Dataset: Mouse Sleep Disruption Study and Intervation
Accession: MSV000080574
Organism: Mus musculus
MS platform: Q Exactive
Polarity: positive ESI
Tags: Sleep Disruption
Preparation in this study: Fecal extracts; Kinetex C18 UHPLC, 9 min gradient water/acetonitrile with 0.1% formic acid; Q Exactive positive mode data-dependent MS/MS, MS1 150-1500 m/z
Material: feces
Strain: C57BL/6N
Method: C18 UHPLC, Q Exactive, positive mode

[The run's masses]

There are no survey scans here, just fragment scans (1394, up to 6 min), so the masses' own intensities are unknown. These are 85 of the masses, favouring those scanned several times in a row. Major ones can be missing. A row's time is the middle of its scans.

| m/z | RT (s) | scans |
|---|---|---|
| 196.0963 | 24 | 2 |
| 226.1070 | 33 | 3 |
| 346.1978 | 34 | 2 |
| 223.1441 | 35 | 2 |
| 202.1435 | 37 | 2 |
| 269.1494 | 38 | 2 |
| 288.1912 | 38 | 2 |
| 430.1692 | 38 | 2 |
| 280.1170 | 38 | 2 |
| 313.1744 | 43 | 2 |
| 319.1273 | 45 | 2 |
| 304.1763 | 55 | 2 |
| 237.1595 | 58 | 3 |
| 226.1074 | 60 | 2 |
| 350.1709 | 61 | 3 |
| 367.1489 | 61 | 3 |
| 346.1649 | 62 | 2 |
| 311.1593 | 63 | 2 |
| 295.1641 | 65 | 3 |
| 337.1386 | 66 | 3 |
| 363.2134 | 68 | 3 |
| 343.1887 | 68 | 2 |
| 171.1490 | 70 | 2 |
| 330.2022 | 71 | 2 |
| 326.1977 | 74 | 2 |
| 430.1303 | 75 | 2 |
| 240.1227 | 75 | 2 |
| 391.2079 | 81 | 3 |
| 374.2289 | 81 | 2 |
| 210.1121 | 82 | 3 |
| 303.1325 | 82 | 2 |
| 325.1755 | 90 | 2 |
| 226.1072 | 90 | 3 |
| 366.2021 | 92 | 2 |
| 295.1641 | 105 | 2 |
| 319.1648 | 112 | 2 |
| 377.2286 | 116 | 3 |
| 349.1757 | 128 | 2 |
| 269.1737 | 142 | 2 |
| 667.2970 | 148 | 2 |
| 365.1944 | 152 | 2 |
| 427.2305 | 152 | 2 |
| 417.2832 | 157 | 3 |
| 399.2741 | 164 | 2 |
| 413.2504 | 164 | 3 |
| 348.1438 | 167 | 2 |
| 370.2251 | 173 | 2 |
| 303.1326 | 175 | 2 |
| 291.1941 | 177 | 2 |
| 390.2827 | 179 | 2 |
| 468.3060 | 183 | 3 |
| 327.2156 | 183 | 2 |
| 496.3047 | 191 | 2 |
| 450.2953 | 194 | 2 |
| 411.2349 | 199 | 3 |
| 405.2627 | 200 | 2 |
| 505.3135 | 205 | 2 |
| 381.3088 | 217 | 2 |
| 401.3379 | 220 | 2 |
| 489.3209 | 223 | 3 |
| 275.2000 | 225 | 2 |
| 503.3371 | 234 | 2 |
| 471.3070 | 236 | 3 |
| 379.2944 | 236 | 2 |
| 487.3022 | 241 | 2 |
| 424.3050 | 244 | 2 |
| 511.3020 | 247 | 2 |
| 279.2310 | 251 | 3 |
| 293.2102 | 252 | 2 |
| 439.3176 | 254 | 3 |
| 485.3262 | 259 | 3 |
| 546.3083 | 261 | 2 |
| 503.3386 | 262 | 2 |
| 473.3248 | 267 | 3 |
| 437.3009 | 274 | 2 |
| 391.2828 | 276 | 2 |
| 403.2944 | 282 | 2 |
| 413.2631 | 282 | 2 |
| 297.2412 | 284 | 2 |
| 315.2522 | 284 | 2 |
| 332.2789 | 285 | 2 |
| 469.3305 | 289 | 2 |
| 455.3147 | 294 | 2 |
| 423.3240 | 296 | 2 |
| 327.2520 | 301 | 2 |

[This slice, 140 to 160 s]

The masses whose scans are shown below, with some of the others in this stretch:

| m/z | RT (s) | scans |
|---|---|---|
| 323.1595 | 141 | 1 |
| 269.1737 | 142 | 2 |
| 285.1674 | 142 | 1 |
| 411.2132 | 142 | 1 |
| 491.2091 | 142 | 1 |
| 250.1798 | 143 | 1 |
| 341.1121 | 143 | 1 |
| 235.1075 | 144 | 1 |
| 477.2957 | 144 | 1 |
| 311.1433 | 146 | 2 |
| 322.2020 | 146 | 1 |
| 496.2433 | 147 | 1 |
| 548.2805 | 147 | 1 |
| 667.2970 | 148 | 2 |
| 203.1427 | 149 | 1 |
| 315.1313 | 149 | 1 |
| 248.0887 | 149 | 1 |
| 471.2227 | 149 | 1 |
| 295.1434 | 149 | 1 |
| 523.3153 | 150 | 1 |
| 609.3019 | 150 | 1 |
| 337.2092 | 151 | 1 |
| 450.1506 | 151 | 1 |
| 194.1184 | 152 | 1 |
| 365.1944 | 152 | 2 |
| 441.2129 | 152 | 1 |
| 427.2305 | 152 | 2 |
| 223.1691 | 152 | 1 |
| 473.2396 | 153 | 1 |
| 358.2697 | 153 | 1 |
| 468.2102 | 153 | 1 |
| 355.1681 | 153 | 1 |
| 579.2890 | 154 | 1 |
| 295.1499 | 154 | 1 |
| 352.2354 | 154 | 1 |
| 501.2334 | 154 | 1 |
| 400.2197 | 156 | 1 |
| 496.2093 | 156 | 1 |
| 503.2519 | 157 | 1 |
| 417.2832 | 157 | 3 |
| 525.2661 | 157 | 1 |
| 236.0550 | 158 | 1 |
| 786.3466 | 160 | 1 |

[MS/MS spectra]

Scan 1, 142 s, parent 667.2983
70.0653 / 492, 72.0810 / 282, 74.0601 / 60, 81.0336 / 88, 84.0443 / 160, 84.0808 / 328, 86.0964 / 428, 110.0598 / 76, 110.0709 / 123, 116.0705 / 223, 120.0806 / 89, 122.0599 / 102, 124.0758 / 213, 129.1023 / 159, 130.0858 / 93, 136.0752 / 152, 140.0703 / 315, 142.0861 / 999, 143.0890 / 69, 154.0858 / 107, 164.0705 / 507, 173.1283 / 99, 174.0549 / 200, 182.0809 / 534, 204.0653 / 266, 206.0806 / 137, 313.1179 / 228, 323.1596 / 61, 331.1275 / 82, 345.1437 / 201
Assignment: Tentative composition C34H43N4O10+. Estimated probability 0.59.
Peak formulas, by exact mass: 70.0653 = C4H8N+; 72.0810 = C4H10N+; 74.0601 = C3H8NO+; 81.0336 = C5H5O+; 84.0443 = C4H6NO+; 84.0808 = C5H10N+; 86.0964 = C5H12N+; 110.0598 = C6H8NO+; 110.0709 = C5H8N3+; 116.0705 = C5H10NO2+; 120.0806 = C8H10N+; 122.0599 = C7H8NO+; 124.0758 = C7H10NO+; 129.1023 = C6H13N2O+; 136.0752 = C8H10NO+; 140.0703 = C7H10NO2+; 142.0861 = C7H12NO2+; 154.0858 = C8H12NO2+; 164.0705 = C9H10NO2+; 173.1283 = C8H17N2O2+; 174.0549 = C10H8NO2+; 182.0809 = C9H12NO3+; 204.0653 = C11H10NO3+; 206.0806 = C11H12NO3+; 313.1179 = C17H17N2O4+; 323.1596 = C16H23N2O5+; 331.1275 = C17H19N2O5+; 345.1437 = C18H21N2O5+

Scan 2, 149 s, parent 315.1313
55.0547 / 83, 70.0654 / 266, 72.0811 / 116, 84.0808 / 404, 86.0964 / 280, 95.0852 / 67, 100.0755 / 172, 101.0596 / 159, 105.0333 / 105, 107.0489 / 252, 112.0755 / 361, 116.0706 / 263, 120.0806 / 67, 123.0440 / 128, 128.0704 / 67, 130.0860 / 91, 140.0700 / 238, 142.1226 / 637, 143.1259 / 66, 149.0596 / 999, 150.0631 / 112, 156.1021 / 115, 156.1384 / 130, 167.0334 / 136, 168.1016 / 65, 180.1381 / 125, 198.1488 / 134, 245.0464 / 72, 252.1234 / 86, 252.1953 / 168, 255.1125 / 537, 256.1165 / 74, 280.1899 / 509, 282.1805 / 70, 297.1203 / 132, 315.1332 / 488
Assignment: Tentative composition C17H19N2O4+. Possibly formed in the source. Estimated probability 0.65.
Peak formulas, by exact mass: 55.0547 = C4H7+; 70.0654 = C4H8N+; 72.0811 = C4H10N+; 84.0808 = C5H10N+; 86.0964 = C5H12N+; 95.0852 = C7H11+; 100.0755 = C5H10NO+; 101.0596 = C5H9O2+; 105.0333 = C7H5O+; 107.0489 = C7H7O+; 112.0755 = C6H10NO+; 116.0706 = C5H10NO2+ (loss of C12H9NO2); 120.0806 = C8H10N+ (loss of C9H9NO4); 123.0440 = C7H7O2+ (loss of C10H12N2O2); 128.0704 = C6H10NO2+ (loss of C11H9NO2); 140.0700 = C7H10NO2+ (loss of C10H9NO2); 149.0596 = C9H9O2+ (loss of C8H10N2O2); 156.1021 = C8H14NO2+ (loss of C9H5NO2); 167.0334 = C8H7O4+ (loss of C9H12N2); 168.1016 = C9H14NO2+ (loss of C8H5NO2); 255.1125 = C15H15N2O2+ (loss of C2H4O2); 315.1332 = precursor

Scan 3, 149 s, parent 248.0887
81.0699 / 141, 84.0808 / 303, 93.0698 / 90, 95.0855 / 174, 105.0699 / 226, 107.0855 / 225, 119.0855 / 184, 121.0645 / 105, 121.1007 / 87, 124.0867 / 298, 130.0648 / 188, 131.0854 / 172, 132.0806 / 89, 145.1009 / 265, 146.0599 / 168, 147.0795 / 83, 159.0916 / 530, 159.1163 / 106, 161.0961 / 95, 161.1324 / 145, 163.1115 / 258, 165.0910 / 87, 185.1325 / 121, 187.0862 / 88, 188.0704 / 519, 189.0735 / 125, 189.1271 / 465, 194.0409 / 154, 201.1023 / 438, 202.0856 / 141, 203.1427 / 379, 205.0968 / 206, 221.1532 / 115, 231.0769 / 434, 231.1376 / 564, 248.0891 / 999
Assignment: By mass alone: 132.0806 C9H10N+, 119.0855 C9H11+, 107.0855 C8H11+, 105.0699 C8H9+, 95.0855 C7H11+, 93.0698 C7H9+, 84.0808 C5H10N+, 81.0699 C6H9+. Formula: undetermined. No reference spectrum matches.

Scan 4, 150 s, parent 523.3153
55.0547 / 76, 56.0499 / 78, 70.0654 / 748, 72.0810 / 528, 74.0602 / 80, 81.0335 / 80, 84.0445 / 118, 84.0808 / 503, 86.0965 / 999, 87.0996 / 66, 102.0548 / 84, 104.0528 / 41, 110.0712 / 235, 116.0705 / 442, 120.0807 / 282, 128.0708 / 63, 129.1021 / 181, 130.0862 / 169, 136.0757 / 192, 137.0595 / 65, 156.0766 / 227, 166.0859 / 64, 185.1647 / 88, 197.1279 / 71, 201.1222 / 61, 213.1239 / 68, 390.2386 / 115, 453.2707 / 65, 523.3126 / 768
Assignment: By mass alone: 128.0708 C6H10NO2+, 120.0807 C8H10N+, 116.0705 C5H10NO2+, 102.0548 C4H8NO2+, 86.0965 C5H12N+, 84.0808 C5H10N+, 84.0445 C4H6NO+, 74.0602 C3H8NO+, 72.0810 C4H10N+, 70.0654 C4H8N+, 56.0499 C3H6N+, 55.0547 C4H7+. Formula: undetermined. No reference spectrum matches.

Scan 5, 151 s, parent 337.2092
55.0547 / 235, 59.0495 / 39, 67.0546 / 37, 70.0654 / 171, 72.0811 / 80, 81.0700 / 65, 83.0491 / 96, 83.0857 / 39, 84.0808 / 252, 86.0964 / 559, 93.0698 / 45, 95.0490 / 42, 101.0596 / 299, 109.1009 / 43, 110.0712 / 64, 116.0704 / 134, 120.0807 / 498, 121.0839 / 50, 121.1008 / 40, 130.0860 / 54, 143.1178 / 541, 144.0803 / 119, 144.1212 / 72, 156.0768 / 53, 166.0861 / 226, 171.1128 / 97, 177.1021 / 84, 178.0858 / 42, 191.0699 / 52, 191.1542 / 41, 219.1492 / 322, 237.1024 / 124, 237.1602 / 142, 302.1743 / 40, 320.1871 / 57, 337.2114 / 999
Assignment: Tentative composition C18H29N2O4+. Estimated probability 0.74.
Peak formulas, by exact mass: 55.0547 = C4H7+; 59.0495 = C3H7O+; 67.0546 = C5H7+; 70.0654 = C4H8N+; 72.0811 = C4H10N+; 81.0700 = C6H9+; 83.0491 = C5H7O+; 83.0857 = C6H11+; 84.0808 = C5H10N+; 86.0964 = C5H12N+; 93.0698 = C7H9+; 95.0490 = C6H7O+; 101.0596 = C5H9O2+; 109.1009 = C8H13+; 116.0704 = C5H10NO2+; 120.0807 = C8H10N+; 143.1178 = C7H15N2O+ (loss of C11H14O3); 144.0803 = C10H10N+ (loss of C8H19NO4); 166.0861 = C9H12NO2+ (loss of C9H17NO2); 171.1128 = C8H15N2O2+ (loss of C10H14O2); 177.1021 = C10H13N2O+ (loss of C8H16O3); 178.0858 = C10H12NO2+ (loss of C8H17NO2); 191.0699 = C11H11O3+ (loss of C7H18N2O); 191.1542 = C12H19N2+ (loss of C6H10O4); 219.1492 = C13H19N2O+ (loss of C5H10O3); 237.1602 = C13H21N2O2+ (loss of C5H8O2); 302.1743 = C18H24NO3+ (loss of H2O + NH3); 320.1871 = C18H26NO4+ (loss of NH3); 337.2114 = precursor

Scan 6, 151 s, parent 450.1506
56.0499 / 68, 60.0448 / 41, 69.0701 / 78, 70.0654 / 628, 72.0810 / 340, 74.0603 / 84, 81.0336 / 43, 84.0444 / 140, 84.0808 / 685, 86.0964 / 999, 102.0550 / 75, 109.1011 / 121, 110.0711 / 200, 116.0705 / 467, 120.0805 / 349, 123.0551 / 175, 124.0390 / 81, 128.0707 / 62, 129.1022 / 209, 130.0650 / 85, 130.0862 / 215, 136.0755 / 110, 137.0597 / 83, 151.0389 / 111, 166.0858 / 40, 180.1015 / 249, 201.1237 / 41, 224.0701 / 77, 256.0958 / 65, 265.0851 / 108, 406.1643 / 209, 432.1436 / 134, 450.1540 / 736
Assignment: Ranked ion formulas (unconfirmed): C20H24N3O9+ 0.61. If right, neutral C20H23N3O9, [M+H]+. If C20H24N3O9+: fragments: 265.0851 C17H13O3+, 256.0958 C15H14NO3+, 224.0701 C14H10NO2+, 201.1237 C9H17N2O3+, 180.1015 C10H14NO2+, 166.0858 C9H12NO2+, 151.0389 C8H7O3+, 137.0597 C8H9O2+, 136.0755 C8H10NO+, 130.0650 C9H8N+, 129.1022 C6H13N2O+, 128.0707 C6H10NO2+, 124.0390 C6H6NO2+, 123.0551 C6H7N2O+, 120.0805 C8H10N+, 116.0705 C5H10NO2+, 110.0711 C5H8N3+, 109.1011 C8H13+, 102.0550 C4H8NO2+, 86.0964 C5H12N+, 84.0808 C5H10N+, 84.0444 C4H6NO+, 81.0336 C5H5O+, 74.0603 C3H8NO+, 72.0810 C4H10N+, 70.0654 C4H8N+, 69.0701 C5H9+, 60.0448 C2H6NO+, 56.0499 C3H6N+. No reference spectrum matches.

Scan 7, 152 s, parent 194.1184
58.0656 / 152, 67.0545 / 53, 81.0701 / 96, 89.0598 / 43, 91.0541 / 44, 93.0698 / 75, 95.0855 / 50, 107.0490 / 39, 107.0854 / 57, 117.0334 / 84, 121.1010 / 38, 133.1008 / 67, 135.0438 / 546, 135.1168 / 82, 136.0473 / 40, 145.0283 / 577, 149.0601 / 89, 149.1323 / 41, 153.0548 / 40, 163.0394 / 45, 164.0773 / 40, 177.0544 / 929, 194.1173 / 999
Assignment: Tentative composition C11H16NO2+.

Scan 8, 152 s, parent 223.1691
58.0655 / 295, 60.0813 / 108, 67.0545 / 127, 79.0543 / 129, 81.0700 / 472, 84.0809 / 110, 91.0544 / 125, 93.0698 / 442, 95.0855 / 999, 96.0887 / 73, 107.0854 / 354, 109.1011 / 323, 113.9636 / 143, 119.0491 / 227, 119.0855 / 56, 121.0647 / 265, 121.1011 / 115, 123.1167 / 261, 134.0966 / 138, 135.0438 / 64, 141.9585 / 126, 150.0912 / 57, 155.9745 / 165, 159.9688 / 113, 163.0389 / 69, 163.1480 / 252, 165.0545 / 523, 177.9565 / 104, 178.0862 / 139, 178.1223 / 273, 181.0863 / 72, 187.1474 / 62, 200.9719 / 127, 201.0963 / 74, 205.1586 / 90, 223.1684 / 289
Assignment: Losses from the precursor: C2H4O2 to 163.1480. By mass alone: 163.1480 C12H19+, 123.1167 C9H15+, 119.0855 C9H11+, 109.1011 C8H13+, 107.0854 C8H11+, 95.0855 C7H11+, 93.0698 C7H9+, 91.0544 C7H7+, 81.0700 C6H9+, 79.0543 C6H7+, 67.0545 C5H7+, 60.0813 C3H10N+, 58.0655 C3H8N+. Formula: undetermined. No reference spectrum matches.

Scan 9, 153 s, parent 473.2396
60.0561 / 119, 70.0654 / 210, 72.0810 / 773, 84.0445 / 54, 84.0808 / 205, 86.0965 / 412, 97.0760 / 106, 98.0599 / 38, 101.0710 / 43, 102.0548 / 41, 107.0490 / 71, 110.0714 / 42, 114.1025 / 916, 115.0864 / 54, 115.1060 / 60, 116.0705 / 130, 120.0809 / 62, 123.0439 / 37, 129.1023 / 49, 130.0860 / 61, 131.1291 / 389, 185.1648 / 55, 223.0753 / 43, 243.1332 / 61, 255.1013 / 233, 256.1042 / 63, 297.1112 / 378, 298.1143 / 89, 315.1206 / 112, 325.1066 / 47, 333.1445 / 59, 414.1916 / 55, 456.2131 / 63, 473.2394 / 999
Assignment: Ion C24H33N4O6+, likely [M+H]+ of C24H32N4O6; structure open. This scan alone may not settle the call. Estimated probability 0.81.
Peak formulas, by exact mass: 70.0654 = C4H8N+; 72.0810 = C4H10N+; 84.0445 = C4H6NO+; 84.0808 = C5H10N+; 86.0965 = C5H12N+; 97.0760 = C5H9N2+; 98.0599 = C5H8NO+; 101.0710 = C4H9N2O+; 102.0548 = C4H8NO2+; 107.0490 = C7H7O+; 110.0714 = C5H8N3+; 114.1025 = C5H12N3+; 115.0864 = C5H11N2O+; 116.0705 = C5H10NO2+; 120.0809 = C8H10N+; 123.0439 = C7H7O2+; 129.1023 = C6H13N2O+; 131.1291 = C5H15N4+; 185.1648 = C10H21N2O+; 223.0753 = C15H11O2+; 243.1332 = C11H19N2O4+; 255.1013 = C16H15O3+; 297.1112 = C18H17O4+ (loss of C6H16N4O2); 325.1066 = C19H17O5+ (loss of C5H16N4O); 333.1445 = C17H21N2O5+ (loss of C7H12N2O); 414.1916 = C23H28NO6+ (loss of CH5N3); 456.2131 = C24H30N3O6+ (loss of NH3); 473.2394 = precursor

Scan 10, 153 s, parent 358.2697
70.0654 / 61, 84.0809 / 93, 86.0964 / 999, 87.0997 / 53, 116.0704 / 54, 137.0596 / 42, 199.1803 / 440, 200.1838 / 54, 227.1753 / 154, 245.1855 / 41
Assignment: Ion C18H36N3O4+, likely [M+H]+ of C18H35N3O4; structure open. Estimated probability 0.96.
Possible structures for C18H35N3O4 [M+H]+ (probability): 15% Leu-leu-leu, CC(C)CC(N)C(=O)NC(CC(C)C)C(=O)NC(CC(C)C)C(=O)O; 4% Ile-Ile-Ile, CCC(C)C(N)C(=O)NC(C(=O)NC(C(=O)O)C(C)CC)C(C)CC; 81% not listed
Peak formulas, by exact mass: 70.0654 = C4H8N+; 84.0809 = C5H10N+; 86.0964 = C5H12N+; 116.0704 = C5H10NO2+; 137.0596 = C8H9O2+; 199.1803 = C11H23N2O+ (loss of C7H13NO3); 227.1753 = C12H23N2O2+ (loss of C6H13NO2); 245.1855 = C12H25N2O3+ (loss of C6H11NO)

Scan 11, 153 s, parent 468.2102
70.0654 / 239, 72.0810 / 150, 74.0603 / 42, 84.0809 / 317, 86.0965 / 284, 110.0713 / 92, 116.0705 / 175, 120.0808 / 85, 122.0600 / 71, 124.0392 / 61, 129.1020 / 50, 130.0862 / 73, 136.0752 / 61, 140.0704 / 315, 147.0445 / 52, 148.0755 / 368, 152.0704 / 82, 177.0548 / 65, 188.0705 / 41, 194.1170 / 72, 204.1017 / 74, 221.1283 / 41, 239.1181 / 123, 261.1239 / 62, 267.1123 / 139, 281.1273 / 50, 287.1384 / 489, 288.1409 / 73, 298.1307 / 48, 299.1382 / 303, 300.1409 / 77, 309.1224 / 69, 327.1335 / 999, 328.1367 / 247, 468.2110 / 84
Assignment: Tentative composition C23H31N3NaO6+. This ion alone may not settle the call. Estimated probability 0.73.
Peak formulas, by exact mass: 70.0654 = C4H8N+; 72.0810 = C4H10N+; 74.0603 = C3H8NO+; 84.0809 = C5H10N+; 86.0965 = C5H12N+; 110.0713 = C5H8N3+; 116.0705 = C5H10NO2+; 120.0808 = C8H10N+; 122.0600 = C7H8NO+; 124.0392 = C6H6NO2+; 129.1020 = C6H13N2O+; 136.0752 = C8H10NO+; 140.0704 = C7H10NO2+; 147.0445 = C9H7O2+; 148.0755 = C9H10NO+; 152.0704 = C8H10NO2+; 177.0548 = C10H9O3+; 188.0705 = C11H10NO2+; 194.1170 = C11H16NO2+; 204.1017 = C12H14NO2+; 221.1283 = C12H17N2O2+; 239.1181 = C15H15N2O+; 267.1123 = C16H15N2O2+; 287.1384 = C16H19N2O3+ (loss of C7H12NNaO3); 468.2110 = precursor

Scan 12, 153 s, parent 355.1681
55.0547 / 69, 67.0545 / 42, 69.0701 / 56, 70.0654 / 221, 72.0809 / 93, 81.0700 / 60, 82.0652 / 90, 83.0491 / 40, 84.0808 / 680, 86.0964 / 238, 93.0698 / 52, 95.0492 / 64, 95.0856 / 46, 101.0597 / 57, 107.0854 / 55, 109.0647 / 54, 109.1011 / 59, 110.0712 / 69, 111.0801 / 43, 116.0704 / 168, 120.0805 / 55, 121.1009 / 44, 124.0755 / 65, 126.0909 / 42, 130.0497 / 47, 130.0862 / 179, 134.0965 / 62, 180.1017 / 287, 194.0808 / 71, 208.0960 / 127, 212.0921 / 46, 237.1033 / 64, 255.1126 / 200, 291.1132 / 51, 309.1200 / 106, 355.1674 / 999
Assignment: By mass alone: 134.0965 C9H12N+, 130.0497 C5H8NO3+, 120.0805 C8H10N+, 116.0704 C5H10NO2+, 109.1011 C8H13+, 107.0854 C8H11+, 95.0856 C7H11+, 93.0698 C7H9+, 86.0964 C5H12N+, 84.0808 C5H10N+, 82.0652 C5H8N+, 81.0700 C6H9+, 72.0809 C4H10N+, 70.0654 C4H8N+, 69.0701 C5H9+, 67.0545 C5H7+, 55.0547 C4H7+. Ranked ion formulas (unconfirmed): C17H27N2O4S+ 0.22. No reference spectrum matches.

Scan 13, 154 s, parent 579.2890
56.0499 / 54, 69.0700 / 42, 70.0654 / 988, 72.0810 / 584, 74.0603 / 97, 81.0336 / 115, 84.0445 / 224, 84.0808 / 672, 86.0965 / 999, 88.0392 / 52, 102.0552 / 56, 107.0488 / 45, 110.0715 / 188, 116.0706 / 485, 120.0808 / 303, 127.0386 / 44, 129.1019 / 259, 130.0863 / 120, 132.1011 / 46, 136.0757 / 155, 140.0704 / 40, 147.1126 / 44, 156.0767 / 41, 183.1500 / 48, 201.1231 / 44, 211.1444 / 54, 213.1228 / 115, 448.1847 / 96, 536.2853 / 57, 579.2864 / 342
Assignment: By mass alone: 120.0808 C8H10N+, 116.0706 C5H10NO2+, 102.0552 C4H8NO2+, 88.0392 C3H6NO2+, 86.0965 C5H12N+, 84.0808 C5H10N+, 84.0445 C4H6NO+, 81.0336 C5H5O+, 74.0603 C3H8NO+, 72.0810 C4H10N+, 70.0654 C4H8N+, 56.0499 C3H6N+. Formula: undetermined. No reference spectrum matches.

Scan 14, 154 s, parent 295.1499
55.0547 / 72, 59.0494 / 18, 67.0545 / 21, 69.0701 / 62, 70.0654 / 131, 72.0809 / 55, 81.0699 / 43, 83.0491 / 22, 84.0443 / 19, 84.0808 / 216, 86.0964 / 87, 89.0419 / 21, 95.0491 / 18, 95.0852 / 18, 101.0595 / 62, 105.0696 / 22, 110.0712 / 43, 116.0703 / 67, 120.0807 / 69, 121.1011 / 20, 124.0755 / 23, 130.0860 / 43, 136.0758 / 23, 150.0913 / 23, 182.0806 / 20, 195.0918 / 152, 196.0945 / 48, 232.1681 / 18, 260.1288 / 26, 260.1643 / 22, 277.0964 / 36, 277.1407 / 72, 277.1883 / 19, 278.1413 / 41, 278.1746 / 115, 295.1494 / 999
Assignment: Losses from the precursor: H2O to 277.1407. By mass alone: 116.0703 C5H10NO2+, 105.0696 C8H9+, 95.0852 C7H11+, 86.0964 C5H12N+, 84.0808 C5H10N+, 84.0443 C4H6NO+, 81.0699 C6H9+, 72.0809 C4H10N+, 70.0654 C4H8N+, 69.0701 C5H9+, 67.0545 C5H7+, 59.0494 C3H7O+, 55.0547 C4H7+. Formula: undetermined. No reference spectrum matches.

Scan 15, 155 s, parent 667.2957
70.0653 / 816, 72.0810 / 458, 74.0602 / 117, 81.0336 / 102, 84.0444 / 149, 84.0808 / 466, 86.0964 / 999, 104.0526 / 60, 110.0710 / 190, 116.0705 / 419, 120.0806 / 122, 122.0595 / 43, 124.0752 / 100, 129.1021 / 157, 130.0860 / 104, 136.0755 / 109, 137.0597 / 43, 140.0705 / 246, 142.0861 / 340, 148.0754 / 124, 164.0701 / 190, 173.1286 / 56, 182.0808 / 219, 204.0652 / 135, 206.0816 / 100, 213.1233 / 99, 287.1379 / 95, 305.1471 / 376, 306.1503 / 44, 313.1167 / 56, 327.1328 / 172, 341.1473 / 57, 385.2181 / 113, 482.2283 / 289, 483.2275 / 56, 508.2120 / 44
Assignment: Ion C34H43N4O10+, likely [M+H]+ of C34H42N4O10; structure open. This scan alone may not settle the call. Estimated probability 0.71.
Peak formulas, by exact mass: 70.0653 = C4H8N+; 72.0810 = C4H10N+; 74.0602 = C3H8NO+; 81.0336 = C5H5O+; 84.0444 = C4H6NO+; 84.0808 = C5H10N+; 86.0964 = C5H12N+; 110.0710 = C5H8N3+; 116.0705 = C5H10NO2+; 120.0806 = C8H10N+; 122.0595 = C7H8NO+; 124.0752 = C7H10NO+; 129.1021 = C6H13N2O+; 136.0755 = C8H10NO+; 137.0597 = C8H9O2+; 140.0705 = C7H10NO2+; 142.0861 = C7H12NO2+; 148.0754 = C9H10NO+; 164.0701 = C9H10NO2+; 173.1286 = C8H17N2O2+; 182.0808 = C9H12NO3+; 204.0652 = C11H10NO3+; 206.0816 = C11H12NO3+; 213.1233 = C10H17N2O3+; 287.1379 = C16H19N2O3+; 313.1167 = C17H17N2O4+; 327.1328 = C18H19N2O4+; 482.2283 = C26H32N3O6+ (loss of C8H11NO4); 483.2275 = C30H31N2O4+ (loss of C4H12N2O6); 508.2120 = C32H30NO5+

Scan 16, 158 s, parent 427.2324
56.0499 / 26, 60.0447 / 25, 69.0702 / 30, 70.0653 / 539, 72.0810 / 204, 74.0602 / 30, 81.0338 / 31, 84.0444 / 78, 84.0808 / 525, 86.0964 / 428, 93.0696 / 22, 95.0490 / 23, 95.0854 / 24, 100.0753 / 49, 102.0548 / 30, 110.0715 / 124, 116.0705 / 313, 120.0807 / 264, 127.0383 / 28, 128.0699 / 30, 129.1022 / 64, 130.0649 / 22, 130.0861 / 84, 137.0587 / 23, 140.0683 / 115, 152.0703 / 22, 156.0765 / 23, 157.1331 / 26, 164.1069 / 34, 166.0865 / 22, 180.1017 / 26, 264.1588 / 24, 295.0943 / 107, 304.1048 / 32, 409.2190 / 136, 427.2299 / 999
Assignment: By mass alone: 120.0807 C8H10N+, 116.0705 C5H10NO2+, 102.0548 C4H8NO2+, 86.0964 C5H12N+, 84.0808 C5H10N+, 84.0444 C4H6NO+, 81.0338 C5H5O+, 74.0602 C3H8NO+, 72.0810 C4H10N+, 70.0653 C4H8N+, 69.0702 C5H9+. Ranked ion formulas (unconfirmed): C23H31N4O4+ 0.47. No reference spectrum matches.

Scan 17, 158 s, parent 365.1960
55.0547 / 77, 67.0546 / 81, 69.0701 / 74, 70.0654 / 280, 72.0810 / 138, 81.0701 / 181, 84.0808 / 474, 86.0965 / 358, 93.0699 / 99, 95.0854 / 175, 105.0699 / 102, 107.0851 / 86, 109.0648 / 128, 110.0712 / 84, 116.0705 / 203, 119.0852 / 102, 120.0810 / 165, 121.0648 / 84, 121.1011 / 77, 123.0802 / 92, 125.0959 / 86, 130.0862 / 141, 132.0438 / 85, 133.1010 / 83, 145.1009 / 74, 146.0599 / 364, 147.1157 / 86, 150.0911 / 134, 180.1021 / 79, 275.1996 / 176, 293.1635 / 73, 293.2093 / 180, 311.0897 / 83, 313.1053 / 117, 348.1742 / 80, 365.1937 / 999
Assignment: By mass alone: 145.1009 C11H13+, 133.1010 C10H13+, 120.0810 C8H10N+, 119.0852 C9H11+, 116.0705 C5H10NO2+, 107.0851 C8H11+, 105.0699 C8H9+, 95.0854 C7H11+, 93.0699 C7H9+, 86.0965 C5H12N+, 84.0808 C5H10N+, 81.0701 C6H9+, 72.0810 C4H10N+, 70.0654 C4H8N+, 69.0701 C5H9+, 67.0546 C5H7+, 55.0547 C4H7+. Ranked ion formulas (unconfirmed): C21H25N4O2+ 0.14. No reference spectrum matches.

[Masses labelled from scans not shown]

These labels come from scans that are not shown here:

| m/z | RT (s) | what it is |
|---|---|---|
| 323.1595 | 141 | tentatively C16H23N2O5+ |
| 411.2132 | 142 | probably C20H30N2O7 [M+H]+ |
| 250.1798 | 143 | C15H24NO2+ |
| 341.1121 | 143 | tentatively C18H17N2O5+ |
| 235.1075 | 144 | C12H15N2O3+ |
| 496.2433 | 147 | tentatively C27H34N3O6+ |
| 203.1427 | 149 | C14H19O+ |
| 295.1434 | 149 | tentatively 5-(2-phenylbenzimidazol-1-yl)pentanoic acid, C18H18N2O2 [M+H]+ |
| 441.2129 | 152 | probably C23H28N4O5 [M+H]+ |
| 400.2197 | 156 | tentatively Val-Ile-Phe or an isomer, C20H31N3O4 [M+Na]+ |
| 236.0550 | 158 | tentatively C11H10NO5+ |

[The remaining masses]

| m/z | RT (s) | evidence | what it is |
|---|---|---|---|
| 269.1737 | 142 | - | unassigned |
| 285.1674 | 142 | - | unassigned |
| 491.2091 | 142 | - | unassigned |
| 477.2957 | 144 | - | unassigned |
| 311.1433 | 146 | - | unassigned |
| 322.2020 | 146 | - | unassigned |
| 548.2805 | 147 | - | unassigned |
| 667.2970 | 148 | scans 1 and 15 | probably C34H42N4O10 [M+H]+ |
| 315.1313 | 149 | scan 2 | tentatively C17H19N2O4+ |
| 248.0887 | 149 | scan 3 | unassigned |
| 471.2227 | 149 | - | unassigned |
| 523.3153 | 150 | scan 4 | unassigned |
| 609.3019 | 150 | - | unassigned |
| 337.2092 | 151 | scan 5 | tentatively C18H29N2O4+ |
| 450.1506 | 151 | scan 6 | unassigned |
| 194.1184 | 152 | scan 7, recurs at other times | tentatively C11H16NO2+ (perhaps background, or a peak's tail) |
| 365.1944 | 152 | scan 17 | unassigned |
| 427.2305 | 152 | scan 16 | unassigned |
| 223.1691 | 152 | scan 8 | unassigned |
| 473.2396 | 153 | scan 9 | probably C24H32N4O6 [M+H]+ |
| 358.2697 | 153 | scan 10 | probably C18H35N3O4 [M+H]+ |
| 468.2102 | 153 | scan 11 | tentatively C23H31N3NaO6+ |
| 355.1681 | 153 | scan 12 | unassigned |
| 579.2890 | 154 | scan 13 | unassigned |
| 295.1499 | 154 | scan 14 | unassigned |
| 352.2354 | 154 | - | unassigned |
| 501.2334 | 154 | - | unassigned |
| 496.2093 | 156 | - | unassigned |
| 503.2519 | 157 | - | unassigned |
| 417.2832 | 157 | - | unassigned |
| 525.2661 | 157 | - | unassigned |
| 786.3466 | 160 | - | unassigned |